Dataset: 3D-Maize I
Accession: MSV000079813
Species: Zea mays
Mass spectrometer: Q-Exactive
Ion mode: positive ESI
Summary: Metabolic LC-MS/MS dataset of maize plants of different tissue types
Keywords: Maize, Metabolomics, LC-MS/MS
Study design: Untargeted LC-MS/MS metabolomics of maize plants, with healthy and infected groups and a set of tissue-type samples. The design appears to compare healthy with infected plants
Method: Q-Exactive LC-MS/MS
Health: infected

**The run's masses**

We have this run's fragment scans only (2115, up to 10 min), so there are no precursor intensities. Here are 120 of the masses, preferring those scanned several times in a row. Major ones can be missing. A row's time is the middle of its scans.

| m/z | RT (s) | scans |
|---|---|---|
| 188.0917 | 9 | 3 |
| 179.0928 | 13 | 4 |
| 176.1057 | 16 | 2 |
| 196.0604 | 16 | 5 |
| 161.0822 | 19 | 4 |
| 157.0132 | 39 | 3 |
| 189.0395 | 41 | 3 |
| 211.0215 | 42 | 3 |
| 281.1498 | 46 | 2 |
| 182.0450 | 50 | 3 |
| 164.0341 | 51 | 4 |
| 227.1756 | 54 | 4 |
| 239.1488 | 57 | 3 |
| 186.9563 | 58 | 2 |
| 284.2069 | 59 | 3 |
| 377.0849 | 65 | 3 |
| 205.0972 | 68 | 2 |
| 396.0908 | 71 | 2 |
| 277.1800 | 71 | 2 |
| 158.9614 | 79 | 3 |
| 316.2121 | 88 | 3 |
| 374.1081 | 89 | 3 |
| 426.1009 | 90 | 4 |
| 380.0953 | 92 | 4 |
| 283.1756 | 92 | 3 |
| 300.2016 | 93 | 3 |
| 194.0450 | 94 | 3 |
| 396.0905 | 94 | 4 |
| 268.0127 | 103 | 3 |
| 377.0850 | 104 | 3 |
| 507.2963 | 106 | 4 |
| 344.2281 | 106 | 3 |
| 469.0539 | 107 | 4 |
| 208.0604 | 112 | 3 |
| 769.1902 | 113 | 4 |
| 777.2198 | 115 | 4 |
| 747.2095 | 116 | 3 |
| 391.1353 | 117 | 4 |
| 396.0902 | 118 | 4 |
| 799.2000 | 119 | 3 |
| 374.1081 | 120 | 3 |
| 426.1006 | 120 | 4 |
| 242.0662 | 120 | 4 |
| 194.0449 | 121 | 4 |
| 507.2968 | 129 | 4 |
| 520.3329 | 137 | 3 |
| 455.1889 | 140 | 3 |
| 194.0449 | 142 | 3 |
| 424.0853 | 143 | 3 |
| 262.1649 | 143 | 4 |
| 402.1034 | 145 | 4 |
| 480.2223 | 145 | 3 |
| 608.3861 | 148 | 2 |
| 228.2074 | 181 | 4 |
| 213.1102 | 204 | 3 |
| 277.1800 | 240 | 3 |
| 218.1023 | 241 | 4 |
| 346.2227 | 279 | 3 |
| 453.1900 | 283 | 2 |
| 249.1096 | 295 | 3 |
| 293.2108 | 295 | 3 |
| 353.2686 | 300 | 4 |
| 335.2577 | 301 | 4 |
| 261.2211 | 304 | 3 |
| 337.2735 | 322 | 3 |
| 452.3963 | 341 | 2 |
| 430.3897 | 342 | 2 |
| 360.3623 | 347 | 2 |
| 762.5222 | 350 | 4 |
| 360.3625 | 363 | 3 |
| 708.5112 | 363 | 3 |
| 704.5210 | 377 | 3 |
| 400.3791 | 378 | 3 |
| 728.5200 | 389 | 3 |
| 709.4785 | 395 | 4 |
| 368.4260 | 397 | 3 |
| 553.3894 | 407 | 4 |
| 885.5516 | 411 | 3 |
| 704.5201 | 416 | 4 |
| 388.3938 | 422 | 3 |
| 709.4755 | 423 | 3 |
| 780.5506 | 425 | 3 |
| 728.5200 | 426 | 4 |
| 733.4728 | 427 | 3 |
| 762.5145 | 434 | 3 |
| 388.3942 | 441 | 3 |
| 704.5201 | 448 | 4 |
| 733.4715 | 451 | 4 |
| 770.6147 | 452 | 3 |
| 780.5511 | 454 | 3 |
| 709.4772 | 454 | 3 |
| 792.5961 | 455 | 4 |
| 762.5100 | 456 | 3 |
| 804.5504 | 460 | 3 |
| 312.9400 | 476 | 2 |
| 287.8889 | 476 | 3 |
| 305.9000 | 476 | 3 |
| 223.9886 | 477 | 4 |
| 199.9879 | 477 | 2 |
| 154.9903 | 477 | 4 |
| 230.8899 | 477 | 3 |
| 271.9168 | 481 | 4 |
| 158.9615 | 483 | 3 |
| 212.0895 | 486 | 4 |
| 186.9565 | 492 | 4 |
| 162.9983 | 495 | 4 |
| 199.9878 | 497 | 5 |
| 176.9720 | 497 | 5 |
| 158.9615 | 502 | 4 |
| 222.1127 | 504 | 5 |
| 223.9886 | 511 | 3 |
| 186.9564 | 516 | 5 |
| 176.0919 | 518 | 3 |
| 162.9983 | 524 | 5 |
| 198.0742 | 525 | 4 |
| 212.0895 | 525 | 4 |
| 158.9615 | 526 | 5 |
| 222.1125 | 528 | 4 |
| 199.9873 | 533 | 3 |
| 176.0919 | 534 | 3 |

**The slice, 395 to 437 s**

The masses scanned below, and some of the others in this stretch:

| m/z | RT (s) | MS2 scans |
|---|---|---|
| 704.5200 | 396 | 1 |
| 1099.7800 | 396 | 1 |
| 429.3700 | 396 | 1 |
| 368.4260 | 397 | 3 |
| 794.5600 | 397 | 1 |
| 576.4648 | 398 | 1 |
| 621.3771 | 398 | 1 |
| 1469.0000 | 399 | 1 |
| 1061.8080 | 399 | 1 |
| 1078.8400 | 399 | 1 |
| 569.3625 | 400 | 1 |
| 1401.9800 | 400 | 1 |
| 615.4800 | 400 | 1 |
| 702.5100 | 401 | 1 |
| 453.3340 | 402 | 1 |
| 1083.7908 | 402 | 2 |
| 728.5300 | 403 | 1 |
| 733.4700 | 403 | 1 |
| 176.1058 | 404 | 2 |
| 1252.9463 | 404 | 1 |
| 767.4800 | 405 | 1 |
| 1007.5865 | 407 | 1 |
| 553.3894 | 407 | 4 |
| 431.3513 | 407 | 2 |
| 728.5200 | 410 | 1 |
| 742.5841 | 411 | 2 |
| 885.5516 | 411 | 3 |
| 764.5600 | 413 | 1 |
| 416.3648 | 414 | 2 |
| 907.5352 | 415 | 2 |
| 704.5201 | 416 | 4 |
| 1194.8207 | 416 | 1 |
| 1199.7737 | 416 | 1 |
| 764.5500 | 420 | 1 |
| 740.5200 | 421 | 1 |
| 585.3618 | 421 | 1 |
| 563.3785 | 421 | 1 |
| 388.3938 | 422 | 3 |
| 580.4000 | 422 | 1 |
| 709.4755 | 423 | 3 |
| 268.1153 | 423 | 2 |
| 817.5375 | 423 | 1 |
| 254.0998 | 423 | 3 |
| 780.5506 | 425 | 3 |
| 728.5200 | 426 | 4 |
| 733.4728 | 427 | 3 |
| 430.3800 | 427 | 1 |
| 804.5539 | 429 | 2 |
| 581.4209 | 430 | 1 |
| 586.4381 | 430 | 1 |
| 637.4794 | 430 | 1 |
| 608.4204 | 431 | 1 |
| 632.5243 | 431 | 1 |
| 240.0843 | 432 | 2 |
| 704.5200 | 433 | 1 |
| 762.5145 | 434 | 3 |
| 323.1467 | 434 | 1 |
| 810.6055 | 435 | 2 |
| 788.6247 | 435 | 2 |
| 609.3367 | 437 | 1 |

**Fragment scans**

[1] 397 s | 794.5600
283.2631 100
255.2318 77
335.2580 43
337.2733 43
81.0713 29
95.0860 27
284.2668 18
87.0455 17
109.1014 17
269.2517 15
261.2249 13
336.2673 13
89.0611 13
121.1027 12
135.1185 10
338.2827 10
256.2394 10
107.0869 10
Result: Fragments with one fitting formula: 109.1014 C8H13+, 95.0860 C7H11+.

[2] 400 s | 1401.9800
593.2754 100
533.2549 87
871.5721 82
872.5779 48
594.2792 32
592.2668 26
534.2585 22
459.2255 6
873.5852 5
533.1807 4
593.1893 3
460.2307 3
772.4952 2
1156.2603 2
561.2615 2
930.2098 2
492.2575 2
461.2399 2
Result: Ion formula probably C74H144N2NaO16P2+. This ion alone may not settle the call. Much of the strong signal is not assigned to this ion.

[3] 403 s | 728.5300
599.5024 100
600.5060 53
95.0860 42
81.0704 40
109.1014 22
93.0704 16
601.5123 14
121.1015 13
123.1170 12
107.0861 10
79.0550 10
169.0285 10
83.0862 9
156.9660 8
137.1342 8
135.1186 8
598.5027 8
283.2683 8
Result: Fragments with one fitting formula: 123.1170 C9H15+, 121.1015 C9H13+, 109.1014 C8H13+, 107.0861 C8H11+, 95.0860 C7H11+, 93.0704 C7H9+, 83.0862 C6H11+, 81.0704 C6H9+, 79.0550 C6H7+.

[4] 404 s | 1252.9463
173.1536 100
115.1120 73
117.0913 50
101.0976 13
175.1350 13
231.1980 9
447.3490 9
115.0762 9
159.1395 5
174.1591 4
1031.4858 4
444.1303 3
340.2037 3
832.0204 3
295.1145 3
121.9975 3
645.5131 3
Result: Fragments with one fitting formula: 117.0913 C6H13O2+, 115.0762 C6H11O2+.

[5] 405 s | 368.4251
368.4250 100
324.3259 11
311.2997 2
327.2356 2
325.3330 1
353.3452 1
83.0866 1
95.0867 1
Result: Ion formula probably C25H54N+. A better scan would help confirm this.

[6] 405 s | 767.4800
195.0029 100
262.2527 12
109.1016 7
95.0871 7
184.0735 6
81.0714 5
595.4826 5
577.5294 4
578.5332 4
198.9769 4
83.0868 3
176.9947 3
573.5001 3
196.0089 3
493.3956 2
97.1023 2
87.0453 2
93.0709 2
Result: Ion formula probably C40H73NaO10P+. A better scan would help confirm this.
Peak assignments: 195.0029 = C3H9NaO6P+; 109.1016 = C8H13+

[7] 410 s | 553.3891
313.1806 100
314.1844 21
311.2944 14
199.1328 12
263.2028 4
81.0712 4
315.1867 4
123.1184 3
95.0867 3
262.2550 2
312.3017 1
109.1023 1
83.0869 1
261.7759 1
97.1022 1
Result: Ion formula probably C30H58NaO5S+. A better scan would help confirm this.
Ranked candidates for C30H58O5S [M+Na]+: 24% Didodecyl 3,3'-sulphinylbispropionate, CCCCCCCCCCCCOC(=O)CC[S+]([O-])CCC(=O)OCCCCCCCCCCCC; 76% none of these
Peak assignments: 313.1806 = C15H30NaO3S+; 311.2944 = C20H39O2+; 199.1328 = C11H19O3+

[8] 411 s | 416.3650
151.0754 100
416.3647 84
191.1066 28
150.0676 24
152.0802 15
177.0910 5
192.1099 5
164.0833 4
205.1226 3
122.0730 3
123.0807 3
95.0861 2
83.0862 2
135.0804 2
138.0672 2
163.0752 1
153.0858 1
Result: Tentative formulas, best first: C24H51NO2P+, score 0.12.

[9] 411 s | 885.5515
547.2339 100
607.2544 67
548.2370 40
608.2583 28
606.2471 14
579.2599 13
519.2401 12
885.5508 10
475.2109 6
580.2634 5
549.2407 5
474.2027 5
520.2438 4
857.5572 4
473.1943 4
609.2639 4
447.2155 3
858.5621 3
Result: Likely formula C55H72N4O6 ([M+H]+, ion C55H73N4O6+). Likely class: Tetrapyrroles and derivatives.
Peak assignments: 885.5508 = C55H73N4O6+ precursor; 857.5572 = C54H73N4O5+; 607.2544 = C35H35N4O6+; 606.2471 = C35H34N4O6+•; 579.2599 = C34H35N4O5+; 547.2339 = C33H31N4O4+; 519.2401 = C32H31N4O3+; 474.2027 = C27H28N3O5+

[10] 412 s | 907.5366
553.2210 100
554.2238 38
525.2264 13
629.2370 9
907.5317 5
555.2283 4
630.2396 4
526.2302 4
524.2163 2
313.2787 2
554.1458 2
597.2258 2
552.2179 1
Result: Comes out with scan 9, and the two masses fit one molecule, C55H72N4O6, as [M+H]+ there and [M+Na]+ here. The ion is then C55H72N4NaO6+.
Ranked candidates for C55H72N4O6 [M+Na]+: 13% Pheophytin-b, C=Cc1c(C)c2cc3nc(c4c5[nH]c(cc6nc(cc1[nH]2)C(C=O)=C6CC)c(C)c5C(=O)C4C(=O)OC)C(CCC(=O)OCC=C(C)CCCC(C)CCCC(C)CCCC(C)C)C3C; 87% none of these
Peak assignments: 907.5317 = C55H72N4NaO6+ precursor; 629.2370 = C35H34N4NaO6+; 553.2210 = C33H30N4NaO3+

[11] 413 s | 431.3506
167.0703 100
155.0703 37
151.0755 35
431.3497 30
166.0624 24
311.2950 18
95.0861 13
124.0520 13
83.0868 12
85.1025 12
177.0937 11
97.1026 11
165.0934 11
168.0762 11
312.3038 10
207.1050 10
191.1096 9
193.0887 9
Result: Ion formula probably C28H47O3+. A better scan would help confirm this.
Ranked candidates for C28H46O3 [M+H]+: 10% CC(=CCC1=C(O)C(C)=C(C)C(=O)C1=O)CCCC(C)CCCC(C)CCCC(C)C; 3% CC1=C(C)C2=C(CCC(C)(CCCC(C)CCCC(C)CCCC(C)C)O2)C(=O)C1=O; 3% Cc1c(O)cc2c(c1C)OC(C)(CCCC(C)CCCC(C)CCCC(C)C)CC2=O; 84% none of these
Peak assignments: 431.3497 = C28H47O3+ precursor; 311.2950 = C20H39O2+; 167.0703 = C9H11O3+; 166.0624 = C9H10O3+•; 155.0703 = C8H11O3+; 151.0755 = C9H11O2+; 124.0520 = C7H8O2+•; 95.0861 = C7H11+

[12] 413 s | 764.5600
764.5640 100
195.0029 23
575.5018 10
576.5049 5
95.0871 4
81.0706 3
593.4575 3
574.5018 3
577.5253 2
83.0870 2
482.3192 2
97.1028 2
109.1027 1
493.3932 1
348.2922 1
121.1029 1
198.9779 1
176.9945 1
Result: Ion formula probably C42H79NNaO9+. A better scan would help confirm this.

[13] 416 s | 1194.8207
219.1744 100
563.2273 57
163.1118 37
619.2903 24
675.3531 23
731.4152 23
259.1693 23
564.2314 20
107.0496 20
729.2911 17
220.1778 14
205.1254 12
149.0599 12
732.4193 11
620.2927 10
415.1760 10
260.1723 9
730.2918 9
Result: [M+NH4]+ of C73H108O12, probably Antioxidant 1010, CC(C)(C)c1cc(CCC(=O)OCC(COC(=O)CCc2cc(C(C)(C)C)c(O)c(C(C)(C)C)c2)(COC(=O)CCc2cc(C(C)(C)C)c(O)c(C(C)(C)C)c2)COC(=O)CCc2cc(C(C)(C)C)c(O)c(C(C)(C)C)c2)cc(C(C)(C)C)c1O.
Ranked candidates for C73H108O12 [M+NH4]+: 83% Antioxidant 1010, CC(C)(C)c1cc(CCC(=O)OCC(COC(=O)CCc2cc(C(C)(C)C)c(O)c(C(C)(C)C)c2)(COC(=O)CCc2cc(C(C)(C)C)c(O)c(C(C)(C)C)c2)COC(=O)CCc2cc(C(C)(C)C)c(O)c(C(C)(C)C)c2)cc(C(C)(C)C)c1O; 17% none of these
Peak assignments: 731.4152 = C44H59O9+; 729.2911 = C41H45O12+; 675.3531 = C40H51O9+; 415.1760 = C23H27O7+; 259.1693 = C17H23O2+; 219.1744 = C15H23O+; 163.1118 = C11H15O+; 149.0599 = C9H9O2+; 107.0496 = C7H7O+ hydroxybenzyl

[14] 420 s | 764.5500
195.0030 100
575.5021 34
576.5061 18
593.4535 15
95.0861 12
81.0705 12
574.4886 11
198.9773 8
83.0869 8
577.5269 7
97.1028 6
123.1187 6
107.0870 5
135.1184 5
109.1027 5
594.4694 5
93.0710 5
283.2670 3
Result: Fragments with one fitting formula: 95.0861 C7H11+, 81.0705 C6H9+.

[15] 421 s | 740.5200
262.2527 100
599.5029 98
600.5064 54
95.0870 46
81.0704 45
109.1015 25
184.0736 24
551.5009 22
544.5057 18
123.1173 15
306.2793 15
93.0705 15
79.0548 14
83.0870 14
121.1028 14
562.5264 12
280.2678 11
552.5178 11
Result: The ion is C41H75NO8P+. Likely class: Glycerophospholipids. A better scan would help confirm this.
Peak assignments: 599.5029 = C39H67O4+; 552.5178 = C38H66NO+; 306.2793 = C20H36NO+; 262.2527 = C18H32N+; 184.0736 = C5H15NO4P+; 123.1173 = C9H15+; 109.1015 = C8H13+; 93.0705 = C7H9+; 81.0704 = C6H9+; 79.0548 = C6H7+

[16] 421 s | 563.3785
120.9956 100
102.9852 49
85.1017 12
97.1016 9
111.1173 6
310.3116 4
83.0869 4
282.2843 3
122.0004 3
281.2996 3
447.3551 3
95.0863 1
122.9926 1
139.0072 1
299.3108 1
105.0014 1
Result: Fragments with one fitting formula: 111.1173 C8H15+, 97.1016 C7H13+, 85.1017 C6H13+.

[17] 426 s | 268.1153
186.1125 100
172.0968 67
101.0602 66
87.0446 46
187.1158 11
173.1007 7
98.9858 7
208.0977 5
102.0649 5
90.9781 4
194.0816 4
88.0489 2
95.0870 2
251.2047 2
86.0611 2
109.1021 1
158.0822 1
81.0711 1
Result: Likely formula C11H19NO5 ([M+Na]+, ion C11H19NNaO5+). Likely class: Carboxylic acids and derivatives. This ion alone may not settle the call.
Peak assignments: 208.0977 = C11H14NO3+; 194.0816 = C10H12NO3+; 186.1125 = C9H16NO3+; 172.0968 = C8H14NO3+; 101.0602 = C5H9O2+; 87.0446 = C4H7O2+

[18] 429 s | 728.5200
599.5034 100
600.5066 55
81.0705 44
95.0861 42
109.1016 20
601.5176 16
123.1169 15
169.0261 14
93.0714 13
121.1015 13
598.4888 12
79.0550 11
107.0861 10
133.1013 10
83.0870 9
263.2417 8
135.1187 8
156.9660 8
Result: Likely CCCCCC=CCC=CCCCCCCCC(=O)OCC(COP(=O)(O)OC)OC(=O)CCCCCCCC=CCC=CCCCCC or a close isomer (C40H71O8P, [M+NH4]+).
Peak assignments: 601.5176 = C39H69O4+; 599.5034 = C39H67O4+; 169.0261 = C4H10O5P+; 133.1013 = C10H13+; 123.1169 = C9H15+; 121.1015 = C9H13+; 109.1016 = C8H13+; 107.0861 = C8H11+; 95.0861 = C7H11+; 81.0705 = C6H9+; 79.0550 = C6H7+

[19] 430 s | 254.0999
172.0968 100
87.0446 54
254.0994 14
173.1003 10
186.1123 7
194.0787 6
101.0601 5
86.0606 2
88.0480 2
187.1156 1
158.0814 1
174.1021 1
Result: [M+Na]+ of C10H17NO5; best candidate, uncertain: 2-[acetyl(2-acetyloxyethyl)amino]ethyl acetate, CC(=O)OCCN(CCOC(C)=O)C(C)=O. Likely class: Carboxylic acids and derivatives.
Ranked candidates for C10H17NO5 [M+Na]+: 65% 2-[acetyl(2-acetyloxyethyl)amino]ethyl acetate, CC(=O)OCCN(CCOC(C)=O)C(C)=O; 35% none of these
Peak assignments: 254.0994 = C10H17NNaO5+ precursor; 194.0787 = C8H13NNaO3+; 186.1123 = C9H16NO3+; 172.0968 = C8H14NO3+; 101.0601 = C5H9O2+; 87.0446 = C4H7O2+

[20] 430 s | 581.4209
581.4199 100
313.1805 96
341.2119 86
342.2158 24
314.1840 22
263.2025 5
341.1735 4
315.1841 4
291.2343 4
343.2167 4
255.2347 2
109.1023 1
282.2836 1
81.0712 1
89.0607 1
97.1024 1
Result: Ion formula probably C37H57O5+. A better scan would help confirm this.
Peak assignments: 581.4199 = C37H57O5+ precursor; 341.2119 = C22H29O3+; 313.1805 = C20H25O3+; 263.2025 = C17H27O2+

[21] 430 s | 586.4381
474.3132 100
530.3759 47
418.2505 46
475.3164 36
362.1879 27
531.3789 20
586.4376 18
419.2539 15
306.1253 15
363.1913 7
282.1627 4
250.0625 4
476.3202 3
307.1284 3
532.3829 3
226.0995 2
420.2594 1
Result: Likely formula C36H60NO3P ([M+H]+, ion C36H61NO3P+). Likely class: Benzene and substituted derivatives.
Ranked candidates for C36H60NO3P [M+H]+: 11% CCCCN(CCCC)P(=O)(Oc1ccc(C(C)(C)C)cc1C(C)(C)C)Oc1ccc(C(C)(C)C)cc1C(C)(C)C (in silico); 3% CC(C)(C)c1cc(C(C)(C)C)c(OP(N)(=O)Oc2c(C(C)(C)C)cc(C(C)(C)C)cc2C(C)(C)C)c(C(C)(C)C)c1 (in silico); 86% none of these
Peak assignments: 586.4376 = C36H61NO3P+ precursor; 530.3759 = C32H53NO3P+; 474.3132 = C28H45NO3P+; 418.2505 = C24H37NO3P+; 362.1879 = C20H29NO3P+; 306.1253 = C16H21NO3P+; 250.0625 = C12H13NO3P+

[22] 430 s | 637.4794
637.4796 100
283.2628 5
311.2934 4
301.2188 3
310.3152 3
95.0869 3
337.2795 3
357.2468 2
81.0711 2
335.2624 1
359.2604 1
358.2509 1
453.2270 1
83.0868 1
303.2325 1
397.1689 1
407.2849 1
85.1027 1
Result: Ion formula probably C39H66NaO5+. A better scan would help confirm this.

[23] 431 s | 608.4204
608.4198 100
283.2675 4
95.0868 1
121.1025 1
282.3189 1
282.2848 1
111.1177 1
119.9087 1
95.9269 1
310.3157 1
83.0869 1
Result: Elutes with scan 21, and the two masses fit one molecule, C36H60NO3P, as [M+H]+ there and [M+Na]+ here. That would make the ion C36H60NNaO3P+.

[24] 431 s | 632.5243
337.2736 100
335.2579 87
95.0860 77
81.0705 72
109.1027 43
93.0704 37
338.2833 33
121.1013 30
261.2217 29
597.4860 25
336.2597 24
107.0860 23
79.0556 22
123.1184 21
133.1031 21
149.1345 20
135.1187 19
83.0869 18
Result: Lipid: DG 18:2_18:3 (C39H66O5, [M+NH4]+).
Peak assignments: 337.2736 = C21H37O3+; 335.2579 = C21H35O3+; 261.2217 = C18H29O+; 121.1013 = C9H13+; 107.0860 = C8H11+; 95.0860 = C7H11+; 93.0704 = C7H9+; 81.0705 = C6H9+

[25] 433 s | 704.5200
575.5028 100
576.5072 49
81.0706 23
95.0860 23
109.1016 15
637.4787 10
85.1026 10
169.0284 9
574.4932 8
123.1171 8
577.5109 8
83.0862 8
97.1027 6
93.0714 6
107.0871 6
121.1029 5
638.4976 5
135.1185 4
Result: Likely formula C38H71O8P ([M+NH4]+, ion C38H75NO8P+). Likely class: Glycerophospholipids.
Peak assignments: 637.4787 = C34H70O8P+; 575.5028 = C37H67O4+; 123.1171 = C9H15+; 109.1016 = C8H13+; 95.0860 = C7H11+; 83.0862 = C6H11+; 81.0706 = C6H9+

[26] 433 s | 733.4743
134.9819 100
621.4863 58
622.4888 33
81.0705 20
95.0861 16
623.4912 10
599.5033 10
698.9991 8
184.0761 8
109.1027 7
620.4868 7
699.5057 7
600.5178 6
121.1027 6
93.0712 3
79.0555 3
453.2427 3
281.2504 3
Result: Appears at about the same time as scan 18, and the two masses fit one molecule, C40H71O8P, as [M+NH4]+ there and [M+Na]+ here. Tentatively CCCCCC=CCC=CCCCCCCCC(=O)OCC(COP(=O)(O)OC)OC(=O)CCCCCCCC=CCC=CCCCCC or a related isomer (C40H71O8P, [M+Na]+). A better scan would help confirm this.
Peak assignments: 134.9819 = CH5NaO4P+; 95.0861 = C7H11+; 81.0705 = C6H9+

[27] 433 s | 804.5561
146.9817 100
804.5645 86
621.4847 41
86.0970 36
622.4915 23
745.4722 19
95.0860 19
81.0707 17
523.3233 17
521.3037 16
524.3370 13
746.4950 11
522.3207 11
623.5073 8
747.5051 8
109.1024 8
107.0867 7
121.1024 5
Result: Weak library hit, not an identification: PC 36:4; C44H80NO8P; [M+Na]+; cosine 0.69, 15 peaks. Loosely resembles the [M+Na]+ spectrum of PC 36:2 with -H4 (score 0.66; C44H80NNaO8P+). Fragments with one fitting formula: 95.0860 C7H11+, 86.0970 C5H12N+, 81.0707 C6H9+. Often a marker: 86.0970 (leucine or isoleucine immonium); isomers are possible.

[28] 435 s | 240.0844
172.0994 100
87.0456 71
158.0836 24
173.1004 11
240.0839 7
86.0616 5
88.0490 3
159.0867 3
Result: The ion is C9H15NNaO5+. This ion alone may not settle the call. Much of the strong signal is not assigned to this ion.

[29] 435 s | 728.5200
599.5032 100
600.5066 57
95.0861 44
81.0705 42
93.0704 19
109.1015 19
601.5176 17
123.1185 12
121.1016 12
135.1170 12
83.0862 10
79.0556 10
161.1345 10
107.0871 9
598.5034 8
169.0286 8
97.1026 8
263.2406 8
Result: Likely CCCCCC=CCC=CCCCCCCCC(=O)OCC(COP(=O)(O)OC)OC(=O)CCCCCCCC=CCC=CCCCCC or a close isomer (C40H71O8P, [M+NH4]+).
Peak assignments: 601.5176 = C39H69O4+; 599.5032 = C39H67O4+; 135.1170 = C10H15+; 121.1016 = C9H13+; 109.1015 = C8H13+; 95.0861 = C7H11+; 93.0704 = C7H9+; 83.0862 = C6H11+; 81.0705 = C6H9+

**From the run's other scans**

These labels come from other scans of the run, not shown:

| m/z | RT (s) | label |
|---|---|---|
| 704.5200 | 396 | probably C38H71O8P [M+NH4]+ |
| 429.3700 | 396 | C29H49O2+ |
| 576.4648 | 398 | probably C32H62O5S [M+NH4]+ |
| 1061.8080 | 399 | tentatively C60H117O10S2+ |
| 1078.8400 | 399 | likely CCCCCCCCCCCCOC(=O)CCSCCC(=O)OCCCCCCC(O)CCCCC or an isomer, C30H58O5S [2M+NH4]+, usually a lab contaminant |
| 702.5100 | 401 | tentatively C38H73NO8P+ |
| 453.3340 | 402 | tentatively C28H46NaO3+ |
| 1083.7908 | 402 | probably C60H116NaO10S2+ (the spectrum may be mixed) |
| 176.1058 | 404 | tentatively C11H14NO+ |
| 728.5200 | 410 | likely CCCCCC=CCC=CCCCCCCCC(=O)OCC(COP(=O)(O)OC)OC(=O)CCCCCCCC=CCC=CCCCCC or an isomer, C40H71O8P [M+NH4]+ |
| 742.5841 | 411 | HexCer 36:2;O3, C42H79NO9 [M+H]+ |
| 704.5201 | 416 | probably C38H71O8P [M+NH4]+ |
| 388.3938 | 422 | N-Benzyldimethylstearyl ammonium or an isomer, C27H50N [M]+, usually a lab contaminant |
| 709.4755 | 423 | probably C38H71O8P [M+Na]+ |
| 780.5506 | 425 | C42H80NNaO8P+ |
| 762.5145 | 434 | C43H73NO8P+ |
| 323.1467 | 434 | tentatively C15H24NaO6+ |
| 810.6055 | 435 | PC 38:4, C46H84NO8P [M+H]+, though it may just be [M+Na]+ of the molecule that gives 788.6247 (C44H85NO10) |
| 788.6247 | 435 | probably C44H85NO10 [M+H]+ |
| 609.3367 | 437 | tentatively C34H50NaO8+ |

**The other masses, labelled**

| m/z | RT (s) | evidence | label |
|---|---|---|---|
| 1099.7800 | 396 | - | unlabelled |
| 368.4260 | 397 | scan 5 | tentatively C25H54N+ |
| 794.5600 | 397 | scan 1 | unlabelled |
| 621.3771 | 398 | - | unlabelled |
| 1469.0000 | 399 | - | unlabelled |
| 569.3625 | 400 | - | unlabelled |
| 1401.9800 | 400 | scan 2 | tentatively C74H144N2NaO16P2+ (the spectrum may be mixed) |
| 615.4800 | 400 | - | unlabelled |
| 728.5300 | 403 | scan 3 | unlabelled |
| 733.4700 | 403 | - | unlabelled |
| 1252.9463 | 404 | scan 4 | unlabelled |
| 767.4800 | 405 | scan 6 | tentatively C40H73NaO10P+ |
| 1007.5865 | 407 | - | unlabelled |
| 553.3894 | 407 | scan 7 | tentatively C30H58NaO5S+ |
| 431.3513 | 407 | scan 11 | tentatively C28H47O3+ |
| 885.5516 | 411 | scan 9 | probably C55H72N4O6 [M+H]+ |
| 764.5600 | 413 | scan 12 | tentatively C42H79NNaO9+ |
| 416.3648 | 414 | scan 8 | unlabelled |
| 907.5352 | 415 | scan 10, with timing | probably [M+Na]+ of the molecule that gives 885.5516 (C55H72N4O6) |
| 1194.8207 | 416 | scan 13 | likely Antioxidant 1010, C73H108O12 [M+NH4]+, usually a lab contaminant |
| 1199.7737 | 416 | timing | probably [M+Na]+ of the molecule that gives 1194.8207 (likely Antioxidant 1010), usually a lab contaminant |
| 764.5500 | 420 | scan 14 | unlabelled |
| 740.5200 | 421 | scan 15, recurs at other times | probably C41H75NO8P+ (perhaps background, or a peak's tail) |
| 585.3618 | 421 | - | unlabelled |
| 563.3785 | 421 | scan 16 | unlabelled |
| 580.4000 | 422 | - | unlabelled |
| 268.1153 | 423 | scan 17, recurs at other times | probably C11H19NO5 [M+Na]+ (perhaps background, or a peak's tail) |
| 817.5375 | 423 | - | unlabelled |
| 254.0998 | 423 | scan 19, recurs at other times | tentatively 2-[acetyl(2-acetyloxyethyl)amino]ethyl acetate, C10H17NO5 [M+Na]+, usually a lab contaminant (perhaps background, or a peak's tail) |
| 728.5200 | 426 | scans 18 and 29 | likely CCCCCC=CCC=CCCCCCCCC(=O)OCC(COP(=O)(O)OC)OC(=O)CCCCCCCC=CCC=CCCCCC or an isomer, C40H71O8P [M+NH4]+ |
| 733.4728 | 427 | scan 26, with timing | probably [M+Na]+ of the molecule that gives 728.5200 (C40H71O8P) |
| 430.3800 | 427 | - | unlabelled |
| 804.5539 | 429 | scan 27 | unlabelled |
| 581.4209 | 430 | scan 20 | tentatively C37H57O5+ |
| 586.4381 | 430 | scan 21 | probably C36H60NO3P [M+H]+ |
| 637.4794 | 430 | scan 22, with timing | probably [M+Na]+ of the molecule that gives 632.5243 (DG 18:2_18:3) |
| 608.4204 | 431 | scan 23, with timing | probably [M+Na]+ of the molecule that gives 586.4381 (C36H60NO3P) |
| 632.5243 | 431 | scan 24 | DG 18:2_18:3, C39H66O5 [M+NH4]+ |
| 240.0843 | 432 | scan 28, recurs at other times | probably C9H15NNaO5+ (the spectrum may be mixed) (perhaps background, or a peak's tail) |
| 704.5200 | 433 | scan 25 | probably C38H71O8P [M+NH4]+ |

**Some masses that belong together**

- At 411 s, 2 masses probably come from one molecule, C55H72N4O6: 885.5516 [M+H]+ and 907.5352 [M+Na]+.
- At 416 s, 2 masses probably come from one molecule, likely Antioxidant 1010 (C73H108O12), usually a lab contaminant: 1194.8207 [M+NH4]+ and 1199.7737 [M+Na]+.
- At 426 s, 2 masses probably come from one molecule, likely CCCCCC=CCC=CCCCCCCCC(=O)OCC(COP(=O)(O)OC)OC(=O)CCCCCCCC=CCC=CCCCCC or an isomer (C40H71O8P): 728.5200 [M+NH4]+ and 733.4728 [M+Na]+.
- At 430 s, 2 masses probably come from one molecule, C36H60NO3P: 586.4381 [M+H]+ and 608.4204 [M+Na]+.
- At 431 s, 2 masses probably come from one molecule, DG 18:2_18:3 (C39H66O5): 632.5243 [M+NH4]+ and 637.4794 [M+Na]+.